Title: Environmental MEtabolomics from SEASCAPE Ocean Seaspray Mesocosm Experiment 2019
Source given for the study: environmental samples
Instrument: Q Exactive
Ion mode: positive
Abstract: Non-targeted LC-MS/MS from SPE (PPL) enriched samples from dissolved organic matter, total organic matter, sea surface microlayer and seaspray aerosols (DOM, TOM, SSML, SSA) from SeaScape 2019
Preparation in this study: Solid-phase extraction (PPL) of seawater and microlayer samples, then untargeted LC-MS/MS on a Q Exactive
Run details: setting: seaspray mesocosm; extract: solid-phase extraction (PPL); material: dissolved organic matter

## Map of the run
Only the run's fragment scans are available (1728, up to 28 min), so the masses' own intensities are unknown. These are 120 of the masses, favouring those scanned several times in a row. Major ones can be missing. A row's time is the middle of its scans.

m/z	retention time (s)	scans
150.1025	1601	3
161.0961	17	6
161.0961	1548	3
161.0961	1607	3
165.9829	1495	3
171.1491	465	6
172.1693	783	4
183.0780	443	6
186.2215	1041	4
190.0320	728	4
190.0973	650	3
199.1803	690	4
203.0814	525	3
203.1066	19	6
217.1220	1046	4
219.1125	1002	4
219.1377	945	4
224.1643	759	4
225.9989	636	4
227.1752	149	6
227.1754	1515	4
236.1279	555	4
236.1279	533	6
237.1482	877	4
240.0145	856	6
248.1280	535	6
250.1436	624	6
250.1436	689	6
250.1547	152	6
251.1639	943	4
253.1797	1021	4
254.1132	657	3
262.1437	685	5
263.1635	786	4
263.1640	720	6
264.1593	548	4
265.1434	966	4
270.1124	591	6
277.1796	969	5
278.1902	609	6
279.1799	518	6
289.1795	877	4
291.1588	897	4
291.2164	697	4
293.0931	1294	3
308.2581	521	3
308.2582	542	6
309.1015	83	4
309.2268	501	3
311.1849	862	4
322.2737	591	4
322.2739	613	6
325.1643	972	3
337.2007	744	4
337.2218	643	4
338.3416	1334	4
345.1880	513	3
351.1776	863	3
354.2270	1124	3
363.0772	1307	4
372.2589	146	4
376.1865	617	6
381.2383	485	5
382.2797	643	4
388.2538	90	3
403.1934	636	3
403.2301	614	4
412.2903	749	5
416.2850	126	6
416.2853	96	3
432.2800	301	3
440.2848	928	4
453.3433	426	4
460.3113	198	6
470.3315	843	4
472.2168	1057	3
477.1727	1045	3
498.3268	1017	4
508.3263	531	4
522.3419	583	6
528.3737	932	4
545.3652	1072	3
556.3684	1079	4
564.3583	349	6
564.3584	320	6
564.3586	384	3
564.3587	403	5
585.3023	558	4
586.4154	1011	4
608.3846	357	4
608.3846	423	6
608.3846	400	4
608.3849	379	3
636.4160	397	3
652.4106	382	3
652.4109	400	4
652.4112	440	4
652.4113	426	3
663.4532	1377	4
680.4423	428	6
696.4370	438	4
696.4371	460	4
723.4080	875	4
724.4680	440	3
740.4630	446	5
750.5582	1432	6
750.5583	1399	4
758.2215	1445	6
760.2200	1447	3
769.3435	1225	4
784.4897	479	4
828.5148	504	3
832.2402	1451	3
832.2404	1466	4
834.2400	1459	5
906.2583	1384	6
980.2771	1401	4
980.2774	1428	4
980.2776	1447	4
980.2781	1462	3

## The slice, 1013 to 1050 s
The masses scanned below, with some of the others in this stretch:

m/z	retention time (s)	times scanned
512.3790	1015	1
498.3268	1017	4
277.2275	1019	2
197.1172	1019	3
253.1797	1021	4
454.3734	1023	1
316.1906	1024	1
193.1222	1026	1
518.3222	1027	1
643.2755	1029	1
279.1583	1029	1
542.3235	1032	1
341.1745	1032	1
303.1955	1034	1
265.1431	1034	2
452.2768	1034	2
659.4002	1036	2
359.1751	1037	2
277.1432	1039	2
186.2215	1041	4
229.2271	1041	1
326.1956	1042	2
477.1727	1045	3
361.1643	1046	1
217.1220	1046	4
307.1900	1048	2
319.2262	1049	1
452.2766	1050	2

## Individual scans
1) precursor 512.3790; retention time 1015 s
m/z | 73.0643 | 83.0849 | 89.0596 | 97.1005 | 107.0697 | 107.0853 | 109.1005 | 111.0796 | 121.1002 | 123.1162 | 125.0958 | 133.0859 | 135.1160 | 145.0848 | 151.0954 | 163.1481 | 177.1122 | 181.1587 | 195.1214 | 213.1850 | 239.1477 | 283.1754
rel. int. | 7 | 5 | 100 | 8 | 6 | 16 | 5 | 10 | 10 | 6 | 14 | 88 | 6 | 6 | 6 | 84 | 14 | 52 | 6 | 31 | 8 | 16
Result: Formula candidates: C25H54NO9+ 0.69. If right, neutral C25H50O9, [M+NH4]+. Assuming C25H54NO9+: fragments: 283.1754 C12H27O7+, 239.1477 C10H23O6+, 213.1850 C13H25O2+, 181.1587 C12H21O+, 177.1122 C8H17O4+, 163.1481 C12H19+, 151.0954 C6H15O4+, 145.0848 C7H13O3+, 135.1160 C10H15+, 133.0859 C6H13O3+, 125.0958 C8H13O+, 123.1162 C9H15+, 121.1002 C9H13+, 111.0796 C7H11O+, 109.1005 C8H13+, 107.0853 C8H11+, 107.0697 C4H11O3+, 97.1005 C7H13+, 89.0596 C4H9O2+, 83.0849 C6H11+, 73.0643 C4H9O+. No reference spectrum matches.

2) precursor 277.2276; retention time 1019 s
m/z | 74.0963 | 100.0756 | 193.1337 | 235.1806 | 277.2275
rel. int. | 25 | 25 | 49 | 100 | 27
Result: [M+H]+ of C17H28N2O; best candidate, uncertain: 3-[2,6-di(propan-2-yl)phenyl]-1,1-diethylurea, CCN(CC)C(=O)Nc1c(C(C)C)cccc1C(C)C. (p = 0.66). Class: Benzene and substituted derivatives.
Peaks:
277.2275 precursor
235.1806 C14H23N2O+ loss of C3H6
193.1337 C11H17N2O+ loss of C6H12
100.0756 C5H10NO+
74.0963 C4H12N+
Chance of each structure for C17H28N2O [M+H]+:
3-[2,6-di(propan-2-yl)phenyl]-1,1-diethylurea, CCN(CC)C(=O)Nc1c(C(C)C)cccc1C(C)C, p=0.66
something else, p=0.34

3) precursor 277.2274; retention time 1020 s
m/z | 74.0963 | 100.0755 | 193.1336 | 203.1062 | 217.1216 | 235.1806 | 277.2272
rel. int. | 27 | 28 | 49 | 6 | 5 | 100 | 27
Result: [M+H]+ of C17H28N2O; best candidate, uncertain: 3-[2,6-di(propan-2-yl)phenyl]-1,1-diethylurea, CCN(CC)C(=O)Nc1c(C(C)C)cccc1C(C)C. (p = 0.64). Class: Benzene and substituted derivatives.
Peaks:
277.2272 precursor
235.1806 C14H23N2O+ loss of C3H6
193.1336 C11H17N2O+ loss of C6H12
100.0755 C5H10NO+
74.0963 C4H12N+
Chance of each structure for C17H28N2O [M+H]+:
3-[2,6-di(propan-2-yl)phenyl]-1,1-diethylurea, CCN(CC)C(=O)Nc1c(C(C)C)cccc1C(C)C, p=0.64
something else, p=0.36

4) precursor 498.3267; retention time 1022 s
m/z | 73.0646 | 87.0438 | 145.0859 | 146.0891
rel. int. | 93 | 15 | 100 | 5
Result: C23H48NO10+; most likely C23H44O10 as [M+NH4]+. No structure assigned. (p = 0.91). Class: Carboxylic acids and derivatives.
Peaks:
145.0859 C7H13O3+
87.0438 C4H7O2+
73.0646 C4H9O+

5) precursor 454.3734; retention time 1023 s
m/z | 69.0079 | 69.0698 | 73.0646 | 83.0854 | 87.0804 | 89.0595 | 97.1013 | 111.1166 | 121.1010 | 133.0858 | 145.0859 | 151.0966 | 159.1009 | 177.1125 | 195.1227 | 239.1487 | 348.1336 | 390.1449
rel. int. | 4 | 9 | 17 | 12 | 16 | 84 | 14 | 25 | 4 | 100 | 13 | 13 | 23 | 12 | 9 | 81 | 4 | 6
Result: Tentatively CCCCCCCCCCCOCCOCCOCCOCCOCCOCCO or a related isomer (C23H48O7, [M+NH4]+). (p = 0.52).
Peaks:
239.1487 C10H23O6+
195.1227 C8H19O5+
177.1125 C8H17O4+
159.1009 C8H15O3+
151.0966 C6H15O4+
145.0859 C7H13O3+
133.0858 C6H13O3+
121.1010 C9H13+
111.1166 C8H15+
97.1013 C7H13+
89.0595 C4H9O2+
87.0804 C5H11O+
83.0854 C6H11+
73.0646 C4H9O+
69.0698 C5H9+

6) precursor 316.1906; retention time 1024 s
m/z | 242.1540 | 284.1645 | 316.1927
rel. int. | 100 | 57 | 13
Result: Tentative composition C19H26NO3+. (p = 0.83).
Peaks:
316.1927 precursor
284.1645 C18H22NO2+ loss of CH4O
242.1540 C16H20NO+ loss of C3H6O2

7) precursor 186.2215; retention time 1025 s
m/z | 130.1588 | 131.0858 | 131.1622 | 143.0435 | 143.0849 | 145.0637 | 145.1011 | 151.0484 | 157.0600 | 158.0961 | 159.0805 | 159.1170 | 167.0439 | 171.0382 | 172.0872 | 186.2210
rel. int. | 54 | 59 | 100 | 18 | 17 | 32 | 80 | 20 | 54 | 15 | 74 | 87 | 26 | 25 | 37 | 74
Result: Composition C12H28N+; not identified further. Some main peaks are unassigned, so the spectrum may be mixed.

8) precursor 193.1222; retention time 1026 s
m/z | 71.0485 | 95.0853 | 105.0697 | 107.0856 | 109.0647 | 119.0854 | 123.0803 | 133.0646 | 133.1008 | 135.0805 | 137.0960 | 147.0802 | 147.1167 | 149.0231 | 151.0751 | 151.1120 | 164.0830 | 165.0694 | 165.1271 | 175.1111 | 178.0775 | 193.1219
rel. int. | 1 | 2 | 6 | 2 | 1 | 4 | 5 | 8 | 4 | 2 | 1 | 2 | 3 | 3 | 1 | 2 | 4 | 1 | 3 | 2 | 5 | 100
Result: Composition C12H17O2+; not identified further. (p = 0.99).
Peaks:
193.1219 precursor
175.1111 C12H15O+ loss of H2O
165.1271 C11H17O+ loss of CO
164.0830 C10H12O2+•
151.1120 C10H15O+ loss of C2H2O
151.0751 C9H11O2+ loss of C3H6
147.1167 C11H15+ loss of CH2O2
147.0802 C10H11O+ loss of C2H6O
137.0960 C9H13O+ loss of C3H4O
135.0805 C9H11O+ loss of C3H6O
133.1008 C10H13+ loss of C2H4O2
133.0646 C9H9O+ loss of C3H8O
123.0803 C8H11O+ loss of C4H6O
119.0854 C9H11+ loss of C3H6O2
109.0647 C7H9O+ loss of C5H8O
107.0856 C8H11+ loss of C4H6O2
105.0697 C8H9+ loss of C4H8O2
95.0853 C7H11+ loss of C5H6O2
71.0485 C4H7O+

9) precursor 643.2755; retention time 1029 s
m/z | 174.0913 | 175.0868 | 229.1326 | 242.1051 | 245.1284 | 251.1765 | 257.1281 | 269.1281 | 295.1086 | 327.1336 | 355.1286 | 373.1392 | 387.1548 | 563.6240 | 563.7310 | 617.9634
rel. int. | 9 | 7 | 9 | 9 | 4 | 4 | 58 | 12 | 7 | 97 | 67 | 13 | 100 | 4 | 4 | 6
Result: Tentative composition C35H39N4O8+. (p = 0.64).
Peaks:
387.1548 C20H23N2O6+
373.1392 C19H21N2O6+
355.1286 C19H19N2O5+
327.1336 C18H19N2O4+
269.1281 C16H17N2O2+
257.1281 C15H17N2O2+
245.1284 C14H17N2O2+
229.1326 C14H17N2O+
175.0868 C10H11N2O+
174.0913 C11H12NO+

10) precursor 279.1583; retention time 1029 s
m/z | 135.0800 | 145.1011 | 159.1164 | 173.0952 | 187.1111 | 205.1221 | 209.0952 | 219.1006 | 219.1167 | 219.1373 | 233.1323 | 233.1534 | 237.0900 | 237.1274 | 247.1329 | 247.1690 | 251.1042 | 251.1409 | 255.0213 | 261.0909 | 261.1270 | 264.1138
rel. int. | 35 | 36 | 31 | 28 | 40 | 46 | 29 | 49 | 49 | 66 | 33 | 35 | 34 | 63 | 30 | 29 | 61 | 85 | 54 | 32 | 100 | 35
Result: Composition C16H23O4+; not identified further. A better scan would help confirm this.

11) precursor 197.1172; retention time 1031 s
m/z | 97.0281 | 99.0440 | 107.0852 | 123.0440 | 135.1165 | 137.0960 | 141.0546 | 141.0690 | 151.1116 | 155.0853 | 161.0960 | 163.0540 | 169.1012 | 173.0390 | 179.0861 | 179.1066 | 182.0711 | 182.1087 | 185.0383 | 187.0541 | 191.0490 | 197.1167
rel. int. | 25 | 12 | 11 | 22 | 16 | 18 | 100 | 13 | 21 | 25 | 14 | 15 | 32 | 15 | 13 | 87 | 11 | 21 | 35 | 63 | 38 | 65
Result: Likely Loliolide, CC1(C)CC(O)CC2(C)OC(=O)C=C12 or a close isomer (C11H16O3, [M+H]+). A better scan would help confirm this. (p = 0.71).
Peaks:
197.1167 precursor
179.1066 C11H15O2+ loss of H2O
161.0960 C11H13O+ loss of 2 H2O
151.1116 C10H15O+ loss of CH2O2
141.0546 C7H9O3+ loss of C4H8
137.0960 C9H13O+ loss of C2H4O2
135.1165 C10H15+ loss of CH2O3
123.0440 C7H7O2+ loss of C4H10O
107.0852 C8H11+ loss of C3H6O3
99.0440 C5H7O2+ loss of C6H10O
97.0281 C5H5O2+
Chance of each structure for C11H16O3 [M+H]+:
Loliolide, CC1(C)CC(O)CC2(C)OC(=O)C=C12, p=0.44
CC1(C)CC(O)CC2(C)OC1=CC2=O, p=0.03
something else, p=0.53

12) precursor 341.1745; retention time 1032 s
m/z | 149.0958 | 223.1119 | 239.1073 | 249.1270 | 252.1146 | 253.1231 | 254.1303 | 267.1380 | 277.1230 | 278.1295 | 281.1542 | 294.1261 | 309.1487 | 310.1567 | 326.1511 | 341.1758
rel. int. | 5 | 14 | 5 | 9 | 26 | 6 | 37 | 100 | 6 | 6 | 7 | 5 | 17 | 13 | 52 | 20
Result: Composition C21H25O4+; not identified further. (p = 0.99).
Peaks:
341.1758 precursor
326.1511 C20H22O4+•
310.1567 C20H22O3+•
309.1487 C20H21O3+ loss of CH4O
267.1380 C18H19O2+ loss of C3H6O2
254.1303 C17H18O2+•
252.1146 C17H16O2+•
249.1270 C18H17O+ loss of C3H8O3
223.1119 C16H15O+
149.0958 C10H13O+

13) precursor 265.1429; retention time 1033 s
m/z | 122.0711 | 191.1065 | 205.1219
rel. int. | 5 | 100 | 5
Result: Composition C15H21O4+; not identified further. (p = 1.00).
Peaks:
205.1219 C13H17O2+ loss of C2H4O2
191.1065 C12H15O2+ loss of C3H6O2

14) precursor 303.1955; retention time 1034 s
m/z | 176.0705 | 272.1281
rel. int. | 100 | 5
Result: Composition C19H27O3+; not identified further. A better scan would help confirm this. Some main peaks are unassigned, so the spectrum may be mixed.

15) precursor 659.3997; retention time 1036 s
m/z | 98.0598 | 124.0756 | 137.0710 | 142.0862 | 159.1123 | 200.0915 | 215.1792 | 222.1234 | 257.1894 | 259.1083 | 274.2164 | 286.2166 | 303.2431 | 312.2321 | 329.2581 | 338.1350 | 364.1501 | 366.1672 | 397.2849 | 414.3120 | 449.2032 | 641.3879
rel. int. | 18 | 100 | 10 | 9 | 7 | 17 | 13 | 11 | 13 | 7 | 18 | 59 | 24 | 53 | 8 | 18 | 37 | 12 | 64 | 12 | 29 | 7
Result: Fragments with one fitting formula: 159.1123 C7H15N2O2+, 142.0862 C7H12NO2+, 137.0710 C7H9N2O+, 124.0756 C7H10NO+, 98.0598 C5H8NO+. No confident formula. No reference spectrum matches.

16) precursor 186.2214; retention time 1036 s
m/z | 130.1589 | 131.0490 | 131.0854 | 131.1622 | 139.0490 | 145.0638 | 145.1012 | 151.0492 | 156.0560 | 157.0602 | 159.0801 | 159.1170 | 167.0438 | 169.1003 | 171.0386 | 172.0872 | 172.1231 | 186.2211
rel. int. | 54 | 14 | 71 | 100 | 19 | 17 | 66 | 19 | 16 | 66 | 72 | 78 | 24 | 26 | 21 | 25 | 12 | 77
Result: Composition C12H28N+; not identified further. Some main peaks are unassigned, so the spectrum may be mixed.

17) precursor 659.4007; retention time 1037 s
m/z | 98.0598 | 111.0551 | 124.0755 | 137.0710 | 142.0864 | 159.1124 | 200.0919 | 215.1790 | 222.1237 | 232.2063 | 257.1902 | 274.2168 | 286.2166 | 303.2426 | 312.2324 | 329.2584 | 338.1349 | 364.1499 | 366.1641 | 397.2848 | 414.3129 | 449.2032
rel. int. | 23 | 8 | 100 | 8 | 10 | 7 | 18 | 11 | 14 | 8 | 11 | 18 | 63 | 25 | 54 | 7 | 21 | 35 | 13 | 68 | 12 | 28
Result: Fragments with one fitting formula: 159.1124 C7H15N2O2+, 142.0864 C7H12NO2+, 137.0710 C7H9N2O+, 124.0755 C7H10NO+, 111.0551 C5H7N2O+, 98.0598 C5H8NO+. Formula candidates: C35H55N4O8+ 0.16. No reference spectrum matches.

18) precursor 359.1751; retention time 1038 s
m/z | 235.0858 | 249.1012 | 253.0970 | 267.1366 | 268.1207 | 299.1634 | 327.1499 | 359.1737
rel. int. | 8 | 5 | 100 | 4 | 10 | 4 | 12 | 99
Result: C23H23N2O2+; most likely C23H22N2O2 as [M+H]+. No structure assigned. (p = 0.87).
Peaks:
359.1737 precursor
268.1207 C16H16N2O2+•
267.1366 C18H19O2+ loss of C5H4N2
253.0970 C15H13N2O2+
249.1012 C16H13N2O+
235.0858 C15H11N2O+

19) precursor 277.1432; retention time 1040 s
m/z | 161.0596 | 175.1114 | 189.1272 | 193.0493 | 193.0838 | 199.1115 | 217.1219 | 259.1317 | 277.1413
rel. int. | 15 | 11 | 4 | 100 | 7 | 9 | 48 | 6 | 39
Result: Composition C16H21O4+; not identified further. (p = 0.98).
Peaks:
277.1413 precursor
259.1317 C16H19O3+ loss of H2O
217.1219 C14H17O2+ loss of C2H4O2
199.1115 C14H15O+ loss of C2H6O3
193.0493 C10H9O4+ loss of C6H12
189.1272 C13H17O+ loss of C3H4O3
175.1114 C12H15O+
161.0596 C10H9O2+

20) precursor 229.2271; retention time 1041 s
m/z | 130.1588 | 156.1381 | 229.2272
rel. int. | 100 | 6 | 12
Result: C13H29N2O+; most likely C13H28N2O as [M+H]+. No structure assigned. (p = 0.99).
Peaks:
229.2272 precursor
156.1381 C9H18NO+ loss of C4H11N
130.1588 C8H20N+ loss of C5H9NO
Chance of each structure for C13H28N2O [M+H]+:
1,1,3-tributylurea, CCCCNC(=O)N(CCCC)CCCC, p=0.14
something else, p=0.86

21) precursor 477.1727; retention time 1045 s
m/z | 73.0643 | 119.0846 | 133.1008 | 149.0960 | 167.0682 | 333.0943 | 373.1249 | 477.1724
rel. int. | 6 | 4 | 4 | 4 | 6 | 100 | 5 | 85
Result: Composition C22H30NaO10+; not identified further. (p = 0.97).
Peaks:
477.1724 precursor
373.1249 C18H22NaO7+
333.0943 C15H18NaO7+
167.0682 C7H12NaO3+
149.0960 C10H13O+
133.1008 C10H13+
119.0846 C9H11+
73.0643 C4H9O+

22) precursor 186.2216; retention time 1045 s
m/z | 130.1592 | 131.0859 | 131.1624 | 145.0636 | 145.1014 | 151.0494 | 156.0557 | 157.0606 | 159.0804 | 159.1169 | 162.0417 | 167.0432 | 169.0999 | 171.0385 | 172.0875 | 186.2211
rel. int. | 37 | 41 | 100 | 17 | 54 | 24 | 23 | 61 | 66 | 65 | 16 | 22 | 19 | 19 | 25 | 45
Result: Composition C12H28N+; not identified further. A better scan would help confirm this. Some main peaks are unassigned, so the spectrum may be mixed.

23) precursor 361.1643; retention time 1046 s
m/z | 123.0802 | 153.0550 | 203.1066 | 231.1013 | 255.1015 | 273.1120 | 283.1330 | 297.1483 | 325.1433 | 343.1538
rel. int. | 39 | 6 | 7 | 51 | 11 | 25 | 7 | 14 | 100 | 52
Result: C20H25O6+; most likely C20H24O6 as [M+H]+. No structure assigned. (p = 0.96).
Peaks:
343.1538 C20H23O5+ loss of H2O
325.1433 C20H21O4+ loss of 2 H2O
297.1483 C19H21O3+ loss of CH2O2 + H2O
283.1330 C18H19O3+ loss of C2H6O3
273.1120 C16H17O4+ loss of C4H8O2
255.1015 C16H15O3+
231.1013 C14H15O3+
203.1066 C13H15O2+
153.0550 C8H9O3+
123.0802 C8H11O+

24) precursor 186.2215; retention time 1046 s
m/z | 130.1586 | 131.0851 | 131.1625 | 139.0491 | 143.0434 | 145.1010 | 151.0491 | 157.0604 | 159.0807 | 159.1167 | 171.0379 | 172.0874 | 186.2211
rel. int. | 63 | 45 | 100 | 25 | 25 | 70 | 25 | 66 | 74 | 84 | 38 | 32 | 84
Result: Composition C12H28N+; not identified further. A better scan would help confirm this. Some main peaks are unassigned, so the spectrum may be mixed.

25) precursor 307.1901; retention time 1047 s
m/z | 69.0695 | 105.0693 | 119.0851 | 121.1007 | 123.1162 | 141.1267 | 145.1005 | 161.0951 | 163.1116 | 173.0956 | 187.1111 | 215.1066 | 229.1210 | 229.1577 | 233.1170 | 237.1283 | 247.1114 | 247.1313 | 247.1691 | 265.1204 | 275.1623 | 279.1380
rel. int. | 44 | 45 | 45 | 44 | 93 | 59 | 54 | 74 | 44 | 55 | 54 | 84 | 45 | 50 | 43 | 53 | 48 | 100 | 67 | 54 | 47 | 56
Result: Composition C18H27O4+; not identified further. (p = 0.97).
Peaks:
247.1691 C16H23O2+ loss of C2H4O2
233.1170 C14H17O3+ loss of C4H10O
229.1577 C16H21O+ loss of C2H6O3
229.1210 C15H17O2+
187.1111 C13H15O+
173.0956 C12H13O+
163.1116 C11H15O+
161.0951 C11H13O+
145.1005 C11H13+
141.1267 C9H17O+
123.1162 C9H15+
121.1007 C9H13+
119.0851 C9H11+
105.0693 C8H9+
69.0695 C5H9+
Chance of each structure for C18H26O4 [M+H]+:
CCC1=C(C)C(O)(C=CC(C)=CC(=O)OC)C(C)(C)CC1=O, p=0.06
COC1=C(OC)C(=O)C(C(C)(C)C=C(C)C(C)C)=C(C)C1=O, p=0.04
something else, p=0.90

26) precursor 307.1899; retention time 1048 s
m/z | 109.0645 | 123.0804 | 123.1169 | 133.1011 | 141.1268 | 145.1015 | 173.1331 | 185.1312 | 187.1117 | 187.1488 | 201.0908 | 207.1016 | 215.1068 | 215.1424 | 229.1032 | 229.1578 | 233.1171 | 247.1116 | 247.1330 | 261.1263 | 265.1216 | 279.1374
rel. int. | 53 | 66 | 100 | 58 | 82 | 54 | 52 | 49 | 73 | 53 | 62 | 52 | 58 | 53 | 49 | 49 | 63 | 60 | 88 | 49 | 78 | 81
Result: C18H27O4+; most likely C18H26O4 as [M+H]+. No structure assigned. (p = 0.84).
Peaks:
247.1330 C15H19O3+ loss of C3H8O
233.1171 C14H17O3+ loss of C4H10O
229.1578 C16H21O+ loss of C2H6O3
215.1424 C15H19O+ loss of C3H8O3
207.1016 C12H15O3+
187.1117 C13H15O+
185.1312 C14H17+
173.1331 C13H17+
145.1015 C11H13+
141.1268 C9H17O+
133.1011 C10H13+
123.1169 C9H15+
123.0804 C8H11O+
109.0645 C7H9O+

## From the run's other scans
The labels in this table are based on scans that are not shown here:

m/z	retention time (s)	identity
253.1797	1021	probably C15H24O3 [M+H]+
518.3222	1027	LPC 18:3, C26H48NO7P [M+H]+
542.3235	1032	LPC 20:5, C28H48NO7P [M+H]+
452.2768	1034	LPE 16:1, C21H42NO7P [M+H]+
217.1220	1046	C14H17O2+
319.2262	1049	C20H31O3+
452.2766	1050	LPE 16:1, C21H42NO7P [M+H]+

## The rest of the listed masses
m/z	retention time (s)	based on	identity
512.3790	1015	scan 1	unlabelled
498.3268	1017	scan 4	probably C23H44O10 [M+NH4]+
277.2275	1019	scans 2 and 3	tentatively 3-[2,6-di(propan-2-yl)phenyl]-1,1-diethylurea, C17H28N2O [M+H]+
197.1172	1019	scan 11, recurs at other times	likely Loliolide or an isomer, C11H16O3 [M+H]+ (perhaps background, or a peak's tail)
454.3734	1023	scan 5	tentatively CCCCCCCCCCCOCCOCCOCCOCCOCCOCCO or an isomer, C23H48O7 [M+NH4]+, usually a lab contaminant
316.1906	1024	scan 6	tentatively C19H26NO3+
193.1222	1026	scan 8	C12H17O2+
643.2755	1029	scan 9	tentatively C35H39N4O8+
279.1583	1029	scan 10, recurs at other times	probably C16H23O4+ (perhaps background, or a peak's tail)
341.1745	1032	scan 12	C21H25O4+
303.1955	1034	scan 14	probably C19H27O3+ (the spectrum may be mixed)
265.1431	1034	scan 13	C15H21O4+
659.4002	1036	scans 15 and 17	unlabelled
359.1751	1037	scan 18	probably C23H22N2O2 [M+H]+
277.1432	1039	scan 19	C16H21O4+
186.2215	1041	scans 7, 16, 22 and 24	probably C12H28N+ (the spectrum may be mixed)
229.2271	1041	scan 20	probably C13H28N2O [M+H]+
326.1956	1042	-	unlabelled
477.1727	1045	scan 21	C22H30NaO10+
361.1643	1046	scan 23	probably C20H24O6 [M+H]+
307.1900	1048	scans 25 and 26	probably C18H26O4 [M+H]+